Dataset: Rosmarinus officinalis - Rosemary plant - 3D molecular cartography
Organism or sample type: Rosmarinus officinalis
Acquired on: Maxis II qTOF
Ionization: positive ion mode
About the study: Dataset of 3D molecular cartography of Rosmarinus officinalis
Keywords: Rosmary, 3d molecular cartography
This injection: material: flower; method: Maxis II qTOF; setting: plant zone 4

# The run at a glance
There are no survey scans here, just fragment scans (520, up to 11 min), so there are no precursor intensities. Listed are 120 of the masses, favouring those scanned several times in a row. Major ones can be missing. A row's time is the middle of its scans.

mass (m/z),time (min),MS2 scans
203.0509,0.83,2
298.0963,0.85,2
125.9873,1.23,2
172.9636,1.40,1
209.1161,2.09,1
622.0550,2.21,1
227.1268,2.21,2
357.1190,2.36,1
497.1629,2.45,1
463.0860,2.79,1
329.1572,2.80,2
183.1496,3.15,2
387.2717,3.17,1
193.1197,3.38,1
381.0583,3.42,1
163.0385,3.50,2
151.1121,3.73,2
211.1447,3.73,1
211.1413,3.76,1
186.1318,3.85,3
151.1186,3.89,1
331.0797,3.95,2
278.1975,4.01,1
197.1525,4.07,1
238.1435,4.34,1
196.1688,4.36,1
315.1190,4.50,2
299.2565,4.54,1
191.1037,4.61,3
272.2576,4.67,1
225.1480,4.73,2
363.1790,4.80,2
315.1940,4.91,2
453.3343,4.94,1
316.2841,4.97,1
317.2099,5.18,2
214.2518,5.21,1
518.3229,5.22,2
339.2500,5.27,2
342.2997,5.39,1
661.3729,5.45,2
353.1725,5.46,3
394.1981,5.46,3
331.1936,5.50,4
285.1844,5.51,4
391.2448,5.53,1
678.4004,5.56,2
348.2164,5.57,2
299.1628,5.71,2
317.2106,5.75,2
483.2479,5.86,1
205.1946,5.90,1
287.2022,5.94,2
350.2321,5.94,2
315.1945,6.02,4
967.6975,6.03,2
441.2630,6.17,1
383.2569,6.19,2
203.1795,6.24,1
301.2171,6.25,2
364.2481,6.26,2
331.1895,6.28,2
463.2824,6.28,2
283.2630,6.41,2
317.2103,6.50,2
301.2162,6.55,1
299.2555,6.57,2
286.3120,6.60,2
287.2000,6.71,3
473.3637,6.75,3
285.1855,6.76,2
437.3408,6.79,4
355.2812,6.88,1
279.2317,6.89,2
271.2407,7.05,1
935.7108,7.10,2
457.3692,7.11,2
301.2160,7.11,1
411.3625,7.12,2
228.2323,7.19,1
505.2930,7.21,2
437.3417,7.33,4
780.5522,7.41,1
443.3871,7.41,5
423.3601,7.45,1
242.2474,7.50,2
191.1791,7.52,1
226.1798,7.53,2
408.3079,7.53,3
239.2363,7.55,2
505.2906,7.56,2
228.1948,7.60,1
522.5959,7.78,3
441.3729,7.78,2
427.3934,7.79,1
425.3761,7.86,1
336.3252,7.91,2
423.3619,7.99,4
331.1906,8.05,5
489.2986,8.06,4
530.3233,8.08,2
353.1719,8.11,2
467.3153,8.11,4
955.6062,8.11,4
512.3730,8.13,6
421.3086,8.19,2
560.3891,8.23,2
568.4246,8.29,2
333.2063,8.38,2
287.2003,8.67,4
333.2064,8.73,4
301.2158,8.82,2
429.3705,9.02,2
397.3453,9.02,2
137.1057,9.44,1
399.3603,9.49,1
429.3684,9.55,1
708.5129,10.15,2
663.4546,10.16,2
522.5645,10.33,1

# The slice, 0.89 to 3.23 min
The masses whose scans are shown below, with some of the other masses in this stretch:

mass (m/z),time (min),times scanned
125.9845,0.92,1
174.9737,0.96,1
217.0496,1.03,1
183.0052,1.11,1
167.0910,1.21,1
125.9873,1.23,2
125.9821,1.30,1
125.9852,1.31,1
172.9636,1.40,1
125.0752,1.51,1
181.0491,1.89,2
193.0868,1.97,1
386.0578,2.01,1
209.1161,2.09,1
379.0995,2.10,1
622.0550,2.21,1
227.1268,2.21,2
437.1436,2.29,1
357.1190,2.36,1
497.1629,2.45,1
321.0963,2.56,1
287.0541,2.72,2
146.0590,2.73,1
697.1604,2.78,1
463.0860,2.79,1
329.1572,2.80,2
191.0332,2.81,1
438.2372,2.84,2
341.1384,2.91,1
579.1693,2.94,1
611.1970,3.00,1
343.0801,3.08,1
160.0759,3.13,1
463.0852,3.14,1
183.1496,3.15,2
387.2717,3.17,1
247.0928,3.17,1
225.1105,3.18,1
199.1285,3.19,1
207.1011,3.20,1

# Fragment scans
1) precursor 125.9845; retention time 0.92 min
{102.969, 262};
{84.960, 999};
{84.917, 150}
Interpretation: Likely inorganic or metal-containing ion. A better scan would help confirm this. Estimated probability 0.76.

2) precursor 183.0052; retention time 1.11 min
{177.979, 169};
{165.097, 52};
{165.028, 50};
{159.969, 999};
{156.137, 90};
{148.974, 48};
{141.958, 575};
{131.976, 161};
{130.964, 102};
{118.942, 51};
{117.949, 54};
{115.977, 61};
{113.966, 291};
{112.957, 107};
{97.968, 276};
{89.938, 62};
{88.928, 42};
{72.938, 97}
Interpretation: Likely inorganic or metal-containing ion. Estimated probability 0.80.

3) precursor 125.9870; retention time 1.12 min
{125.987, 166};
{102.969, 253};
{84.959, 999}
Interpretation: Likely calcium adduct ion: CaC3H4NO2+. A better scan would help confirm this. Estimated probability 0.79.

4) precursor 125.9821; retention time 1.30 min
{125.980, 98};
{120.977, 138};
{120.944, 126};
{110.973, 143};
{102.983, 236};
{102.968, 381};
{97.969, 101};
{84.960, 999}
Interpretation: Likely inorganic or metal-containing ion. Estimated probability 0.80.

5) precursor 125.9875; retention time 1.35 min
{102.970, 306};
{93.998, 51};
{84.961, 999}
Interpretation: Ion formula probably C3H6Cl2N+. A better scan would help confirm this. Estimated probability 0.83.
Annotated peaks: 84.961: CH3Cl2+ (loss of C2H3N)

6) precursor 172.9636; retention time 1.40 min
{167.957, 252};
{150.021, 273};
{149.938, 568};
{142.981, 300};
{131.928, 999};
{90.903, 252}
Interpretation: Likely inorganic or metal-containing ion. Estimated probability 0.80.

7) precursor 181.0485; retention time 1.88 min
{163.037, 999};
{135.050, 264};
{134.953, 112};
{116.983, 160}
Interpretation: Ion formula probably C9H9O4+. Estimated probability 0.52.
Annotated peaks: 163.037: C9H7O3+ (loss of H2O)
Chance of each structure for C9H8O4 [M+H]+: Caffeic acid, O=C(O)C=Cc1ccc(O)c(O)c1: 0.34 | other: 0.66

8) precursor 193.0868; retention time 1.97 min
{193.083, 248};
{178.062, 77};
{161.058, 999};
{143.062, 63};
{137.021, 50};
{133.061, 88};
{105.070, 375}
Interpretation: Ion formula C11H13O3+; adduct and structure open. Estimated probability 1.00. Likely class: Phenols.
Annotated peaks: 193.083: precursor | 161.058: C10H9O2+ (loss of CH4O) | 105.070: C8H9+ (loss of C3H4O3)

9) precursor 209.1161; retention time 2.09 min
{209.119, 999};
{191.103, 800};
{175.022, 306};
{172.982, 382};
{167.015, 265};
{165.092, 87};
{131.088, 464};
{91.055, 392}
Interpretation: Ion formula probably C12H17O3+. A better scan would help confirm this.

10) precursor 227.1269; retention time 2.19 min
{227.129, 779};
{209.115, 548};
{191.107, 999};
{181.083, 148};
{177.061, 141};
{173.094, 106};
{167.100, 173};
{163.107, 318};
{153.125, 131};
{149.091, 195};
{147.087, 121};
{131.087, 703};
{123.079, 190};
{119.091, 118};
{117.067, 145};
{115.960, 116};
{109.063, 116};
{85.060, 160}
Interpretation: Ion formula probably C12H19O4+.

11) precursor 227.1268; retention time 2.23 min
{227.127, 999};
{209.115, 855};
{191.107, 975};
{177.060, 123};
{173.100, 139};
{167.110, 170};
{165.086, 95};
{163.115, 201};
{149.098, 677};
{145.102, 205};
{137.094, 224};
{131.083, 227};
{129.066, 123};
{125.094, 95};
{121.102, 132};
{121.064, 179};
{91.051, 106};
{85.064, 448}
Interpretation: [M+H]+ of C12H18O4; a weak lead is 12-hydroxyjasmonic acid, O=C(O)CC1CCC(=O)C1CC=CCCO or something close to it. Estimated probability 0.69.
Annotated peaks: 227.127: precursor | 209.115: C12H17O3+ (loss of H2O) | 191.107: C12H15O2+ (loss of 2 H2O) | 145.102: C11H13+ | 137.094: C9H13O+ (loss of C3H6O3) | 121.102: C9H13+ (loss of C3H6O4) | 121.064: C8H9O+ (loss of C4H10O3) | 85.064: C5H9O+ (loss of C7H10O3)
Chance of each structure for C12H18O4 [M+H]+: 12-hydroxyjasmonic acid, O=C(O)CC1CCC(=O)C1CC=CCCO: 0.45 | 4'-hydroxyjasmonic acid, CC(O)C=CCC1C(=O)CCC1CC(=O)O: 0.03 | other: 0.52

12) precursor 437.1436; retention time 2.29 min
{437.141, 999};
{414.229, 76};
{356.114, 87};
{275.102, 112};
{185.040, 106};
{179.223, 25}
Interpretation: Ion formula probably C19H26NaO10+. A better scan would help confirm this. Estimated probability 0.76.

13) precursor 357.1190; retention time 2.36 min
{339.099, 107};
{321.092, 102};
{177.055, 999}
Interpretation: Ion C16H21O9+, likely [M+H]+ of C16H20O9; structure open. Estimated probability 0.91. Likely class: Cinnamic acids and derivatives. A better scan would help confirm this.
Annotated peaks: 177.055: C10H9O3+ (loss of C6H12O6)
Chance of each structure for C16H20O9 [M+H]+: Feruloyl Hexoside, COc1cc(C=CC(=O)OC2OC(CO)C(O)C(O)C2O)ccc1O: 0.18 | HY-N2723, COc1cc(C=CC(=O)OCC2OC(O)C(O)C(O)C2O)ccc1O: 0.07 | other: 0.75

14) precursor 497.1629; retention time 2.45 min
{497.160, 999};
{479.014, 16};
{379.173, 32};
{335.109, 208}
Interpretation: Ion formula probably C21H30NaO12+. Estimated probability 0.81.
Annotated peaks: 497.160: precursor | 335.109: C15H20NaO7+ (loss of C6H10O5)
Chance of each structure for C21H30O12 [M+Na]+: O=C(CCc1ccccc1)OC1C(OC2(CO)OC(CO)C(O)C2O)OC(CO)C(O)C1O: 0.06 | O=C(CCc1ccccc1)OC1C(O)C(CO)OC(OC2(CO)OC(CO)C(O)C2O)C1O: 0.06 | O=C(CCc1ccccc1)OCC1OC(OC2(CO)OC(CO)C(O)C2O)C(O)C(O)C1O (in silico): 0.03 | other: 0.85

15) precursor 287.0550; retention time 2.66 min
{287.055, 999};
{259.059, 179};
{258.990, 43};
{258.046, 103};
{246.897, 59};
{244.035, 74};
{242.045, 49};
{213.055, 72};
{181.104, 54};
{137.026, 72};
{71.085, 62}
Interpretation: Ion formula probably C15H11O6+.

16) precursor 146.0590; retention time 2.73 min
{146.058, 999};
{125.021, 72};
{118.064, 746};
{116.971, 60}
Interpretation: Ion formula probably C9H8NO+. Estimated probability 0.52.
Annotated peaks: 146.058: precursor | 118.064: C8H8N+ (loss of CO)

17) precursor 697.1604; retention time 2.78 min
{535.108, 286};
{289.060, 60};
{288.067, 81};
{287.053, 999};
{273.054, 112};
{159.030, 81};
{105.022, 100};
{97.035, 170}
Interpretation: Ion C30H33O19+, likely [M+H]+ of C30H32O19; structure open. Estimated probability 0.75. Likely class: Flavonoids.
Annotated peaks: 535.108: C24H23O14+ (loss of C6H10O5) | 287.053: C15H11O6+
Chance of each structure: Kaempferol 3-(6''-malonylglucoside)-7-glucoside, O=C(O)CC(=O)OCC1OC(Oc2c(-c3ccc(O)cc3)oc3cc(OC4OC(CO)C(O)C(O)C4O)cc(O)c3c2=O)C(O)C(O)C1O as [M+H]+: 0.09 | Cyanidin 3-(6''-malonylglucoside)-5-glucoside, O=C(O)CC(=O)OCC1OC(Oc2cc3c(OC4OC(CO)C(O)C(O)C4O)cc(O)cc3[o+]c2-c2ccc(O)c(O)c2)C(O)C(O)C1O as [M]+: 0.05 | other: 0.86

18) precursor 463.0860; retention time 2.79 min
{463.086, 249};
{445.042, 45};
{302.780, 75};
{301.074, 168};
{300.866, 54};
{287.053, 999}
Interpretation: Ion C21H19O12+, likely [M+H]+ of C21H18O12; structure open. Estimated probability 0.78. Likely class: Flavonoids.
Annotated peaks: 463.086: precursor | 287.053: C15H11O6+ (loss of C6H8O6)
Chance of each structure: Scutellarein-7-glucuronide, O=C(O)C1OC(Oc2cc3oc(-c4ccc(O)cc4)cc(=O)c3c(O)c2O)C(O)C(O)C1O as [M+H]+: 0.28 | Luteolin 7-glucuronide, O=C(O)C1OC(Oc2cc(O)c3c(=O)cc(-c4ccc(O)c(O)c4)oc3c2)C(O)C(O)C1O as [M+H]+: 0.13 | O=C(O)C1OC(Oc2cc3c(O)cc(O)cc3[o+]c2-c2ccc(O)c(O)c2)C(O)C(O)C1O as [M]+: 0.05 | Isoscutellarein 8-o-glucuronide, O=C(O)C1OC(Oc2c(O)cc(O)c3c(=O)cc(-c4ccc(O)cc4)oc23)C(O)C(O)C1O as [M+H]+: 0.04 | O=C(O)C1OC(Oc2cc(O)c3cc(O)c(-c4ccc(O)c(O)c4)[o+]c3c2)C(O)C(O)C1O as [M]+: 0.03 | other: 0.47

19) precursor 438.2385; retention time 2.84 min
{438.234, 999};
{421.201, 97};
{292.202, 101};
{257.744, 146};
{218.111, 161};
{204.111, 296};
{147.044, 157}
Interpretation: Likely Dicoumaroyl Spermidine, O=C(C=Cc1ccc(O)cc1)NCCCCNCCCNC(=O)C=Cc1ccc(O)cc1 (C25H31N3O4, [M+H]+). A better scan would help confirm this. Estimated probability 0.74.
Annotated peaks: 438.234: precursor | 292.202: C16H26N3O2+ (loss of C9H6O2) | 147.044: C9H7O2+ coumaroyl acylium
Chance of each structure for C25H31N3O4 [M+H]+: Dicoumaroyl Spermidine, O=C(C=Cc1ccc(O)cc1)NCCCCNCCCNC(=O)C=Cc1ccc(O)cc1: 0.74 | other: 0.26

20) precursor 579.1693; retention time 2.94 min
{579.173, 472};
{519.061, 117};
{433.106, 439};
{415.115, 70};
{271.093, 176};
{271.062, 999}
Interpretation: Ion formula probably C27H31O14+. A better scan would help confirm this. Estimated probability 0.87.
Annotated peaks: 579.173: precursor | 415.115: C25H19O6+ | 271.062: C15H11O5+
Chance of each structure for C27H30O14 [M+H]+: Isorhoifolin, CC1OC(OCC2OC(Oc3cc(O)c4c(=O)cc(-c5ccc(O)cc5)oc4c3)C(O)C(O)C2O)C(O)C(O)C1O: 0.10 | Rhoifolin, CC1OC(OC2C(Oc3cc(O)c4c(=O)cc(-c5ccc(O)cc5)oc4c3)OC(CO)C(O)C2O)C(O)C(O)C1O: 0.05 | Spherobioside, CC1OC(OCC2OC(Oc3cc(O)c4c(=O)c(-c5ccc(O)cc5)coc4c3)C(O)C(O)C2O)C(O)C(O)C1O: 0.04 | CC1OC(Oc2ccc(-c3cc(=O)c4c(O)cc(OC5OC(CO)C(O)C(O)C5O)cc4o3)cc2)C(O)C(O)C1O: 0.03 | other: 0.78

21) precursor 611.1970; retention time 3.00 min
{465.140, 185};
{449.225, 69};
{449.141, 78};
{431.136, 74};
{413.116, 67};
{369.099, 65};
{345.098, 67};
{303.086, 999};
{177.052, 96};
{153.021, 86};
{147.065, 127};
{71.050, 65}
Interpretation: Level 3: C28H34O15 | [M+H]+ | Hesperidin or isomer | COc1ccc(C2CC(=O)c3c(O)cc(OC4OC(COC5OC(C)C(O)C(O)C5O)C(O)C(O)C4O)cc3O2)cc1O The isomer Neohesperidin (COc1ccc(C2CC(=O)c3c(O)cc(OC4OC(CO)C(O)C(O)C4OC4OC(C)C(O)C(O)C4O)cc3O2)cc1O) fits about as well. Compound class: Flavonoids.
Annotated peaks: 465.140: C22H25O11+ (loss of C6H10O4) | 449.141: C22H25O10+ (loss of C6H10O5) | 345.098: C18H17O7+ | 303.086: C16H15O6+ | 147.065: C6H11O4+

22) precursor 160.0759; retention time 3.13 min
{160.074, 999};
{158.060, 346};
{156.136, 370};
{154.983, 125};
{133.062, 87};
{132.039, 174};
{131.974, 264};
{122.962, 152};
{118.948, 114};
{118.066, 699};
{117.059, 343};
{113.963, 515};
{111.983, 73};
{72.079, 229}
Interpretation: Losses from the precursor: C2H2O to 118.066. Fragments with one fitting formula: 72.079 C4H10N+. Formula: undetermined. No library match.

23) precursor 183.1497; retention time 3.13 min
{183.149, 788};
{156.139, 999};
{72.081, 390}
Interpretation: Ion C10H19N2O+, likely [M+H]+ of C10H18N2O; structure open. Estimated probability 0.99.
Annotated peaks: 183.149: precursor | 156.139: C9H18NO+ (loss of HCN) | 72.081: C4H10N+ (loss of C6H9NO)

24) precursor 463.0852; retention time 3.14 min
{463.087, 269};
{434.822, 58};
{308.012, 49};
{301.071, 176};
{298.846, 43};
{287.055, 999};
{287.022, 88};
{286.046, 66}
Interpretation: Ion C21H19O12+, likely [M+H]+ of C21H18O12; structure open. Estimated probability 0.78. Likely class: Flavonoids.
Annotated peaks: 463.087: precursor | 301.071: C16H13O6+ (loss of C5H6O6) | 287.055: C15H11O6+ (loss of C6H8O6) | 287.022: C7H11O12+ (loss of C14H8)
Chance of each structure: Scutellarein-7-glucuronide, O=C(O)C1OC(Oc2cc3oc(-c4ccc(O)cc4)cc(=O)c3c(O)c2O)C(O)C(O)C1O as [M+H]+: 0.28 | Luteolin 7-glucuronide, O=C(O)C1OC(Oc2cc(O)c3c(=O)cc(-c4ccc(O)c(O)c4)oc3c2)C(O)C(O)C1O as [M+H]+: 0.13 | O=C(O)C1OC(Oc2cc3c(O)cc(O)cc3[o+]c2-c2ccc(O)c(O)c2)C(O)C(O)C1O as [M]+: 0.05 | Isoscutellarein 8-o-glucuronide, O=C(O)C1OC(Oc2c(O)cc(O)c3c(=O)cc(-c4ccc(O)cc4)oc23)C(O)C(O)C1O as [M+H]+: 0.04 | O=C(O)C1OC(Oc2cc(O)c3cc(O)c(-c4ccc(O)c(O)c4)[o+]c3c2)C(O)C(O)C1O as [M]+: 0.03 | other: 0.47

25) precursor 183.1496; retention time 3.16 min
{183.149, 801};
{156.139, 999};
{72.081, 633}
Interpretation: Ion C10H19N2O+, likely [M+H]+ of C10H18N2O; structure open. Estimated probability 0.99.
Annotated peaks: 183.149: precursor | 156.139: C9H18NO+ (loss of HCN) | 72.081: C4H10N+ (loss of C6H9NO)

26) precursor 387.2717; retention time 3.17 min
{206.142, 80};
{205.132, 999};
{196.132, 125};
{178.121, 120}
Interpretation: Comes out with scan 23, and together they fit one molecule, C10H18N2O, as [M+H]+ there and [2M+Na]+ here. That would make the ion C20H36N4NaO2+.

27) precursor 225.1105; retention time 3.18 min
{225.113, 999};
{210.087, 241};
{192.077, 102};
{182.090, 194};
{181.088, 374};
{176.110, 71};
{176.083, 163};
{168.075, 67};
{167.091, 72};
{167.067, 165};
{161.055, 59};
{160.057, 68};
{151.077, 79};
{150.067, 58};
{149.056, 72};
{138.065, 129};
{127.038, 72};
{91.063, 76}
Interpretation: Ion formula probably C12H17O4+. This ion alone may not settle the call.

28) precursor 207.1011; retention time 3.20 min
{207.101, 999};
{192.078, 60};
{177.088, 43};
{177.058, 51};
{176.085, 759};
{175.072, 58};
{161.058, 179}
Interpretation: Ion formula C12H15O3+; adduct and structure open. A better scan would help confirm this.

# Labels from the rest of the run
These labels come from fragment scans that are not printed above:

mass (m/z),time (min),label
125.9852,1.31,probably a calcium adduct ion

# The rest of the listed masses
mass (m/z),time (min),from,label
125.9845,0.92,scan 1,probably an inorganic or metal-containing ion
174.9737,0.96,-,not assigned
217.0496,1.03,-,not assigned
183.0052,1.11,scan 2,probably an inorganic or metal-containing ion
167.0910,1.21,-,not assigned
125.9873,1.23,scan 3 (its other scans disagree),probably a calcium adduct ion
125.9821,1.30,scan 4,probably an inorganic or metal-containing ion
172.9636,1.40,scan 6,probably an inorganic or metal-containing ion
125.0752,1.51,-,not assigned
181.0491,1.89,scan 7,tentatively C9H9O4+
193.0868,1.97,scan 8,C11H13O3+
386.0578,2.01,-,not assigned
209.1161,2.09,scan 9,tentatively C12H17O3+
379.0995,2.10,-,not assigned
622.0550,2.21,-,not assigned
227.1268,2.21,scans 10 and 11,"tentatively 12-hydroxyjasmonic acid or an isomer, C12H18O4 [M+H]+"
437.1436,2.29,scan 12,tentatively C19H26NaO10+
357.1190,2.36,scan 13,probably C16H20O9 [M+H]+
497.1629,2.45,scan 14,tentatively C21H30NaO12+
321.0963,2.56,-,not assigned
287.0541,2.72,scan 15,tentatively C15H11O6+
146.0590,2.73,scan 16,tentatively C9H8NO+
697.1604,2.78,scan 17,probably C30H32O19 [M+H]+
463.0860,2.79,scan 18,probably C21H18O12 [M+H]+
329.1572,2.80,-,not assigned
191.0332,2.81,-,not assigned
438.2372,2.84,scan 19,"likely Dicoumaroyl Spermidine, C25H31N3O4 [M+H]+"
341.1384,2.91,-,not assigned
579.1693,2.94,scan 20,tentatively C27H31O14+
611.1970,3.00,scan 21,"tentatively Hesperidin or an isomer, C28H34O15 [M+H]+"
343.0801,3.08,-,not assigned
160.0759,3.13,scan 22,not assigned
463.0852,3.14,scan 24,probably C21H18O12 [M+H]+
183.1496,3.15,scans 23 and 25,probably C10H18N2O [M+H]+
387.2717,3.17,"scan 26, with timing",probably [2M+Na]+ of the molecule that gives 183.1496 (C10H18N2O)
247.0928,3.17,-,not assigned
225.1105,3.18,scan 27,tentatively C12H17O4+
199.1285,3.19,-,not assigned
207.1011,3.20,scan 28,probably C12H15O3+

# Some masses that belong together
- At 3.15 min, 2 masses probably come from one molecule, C10H18N2O: 183.1496 [M+H]+ and 387.2717 [2M+Na]+.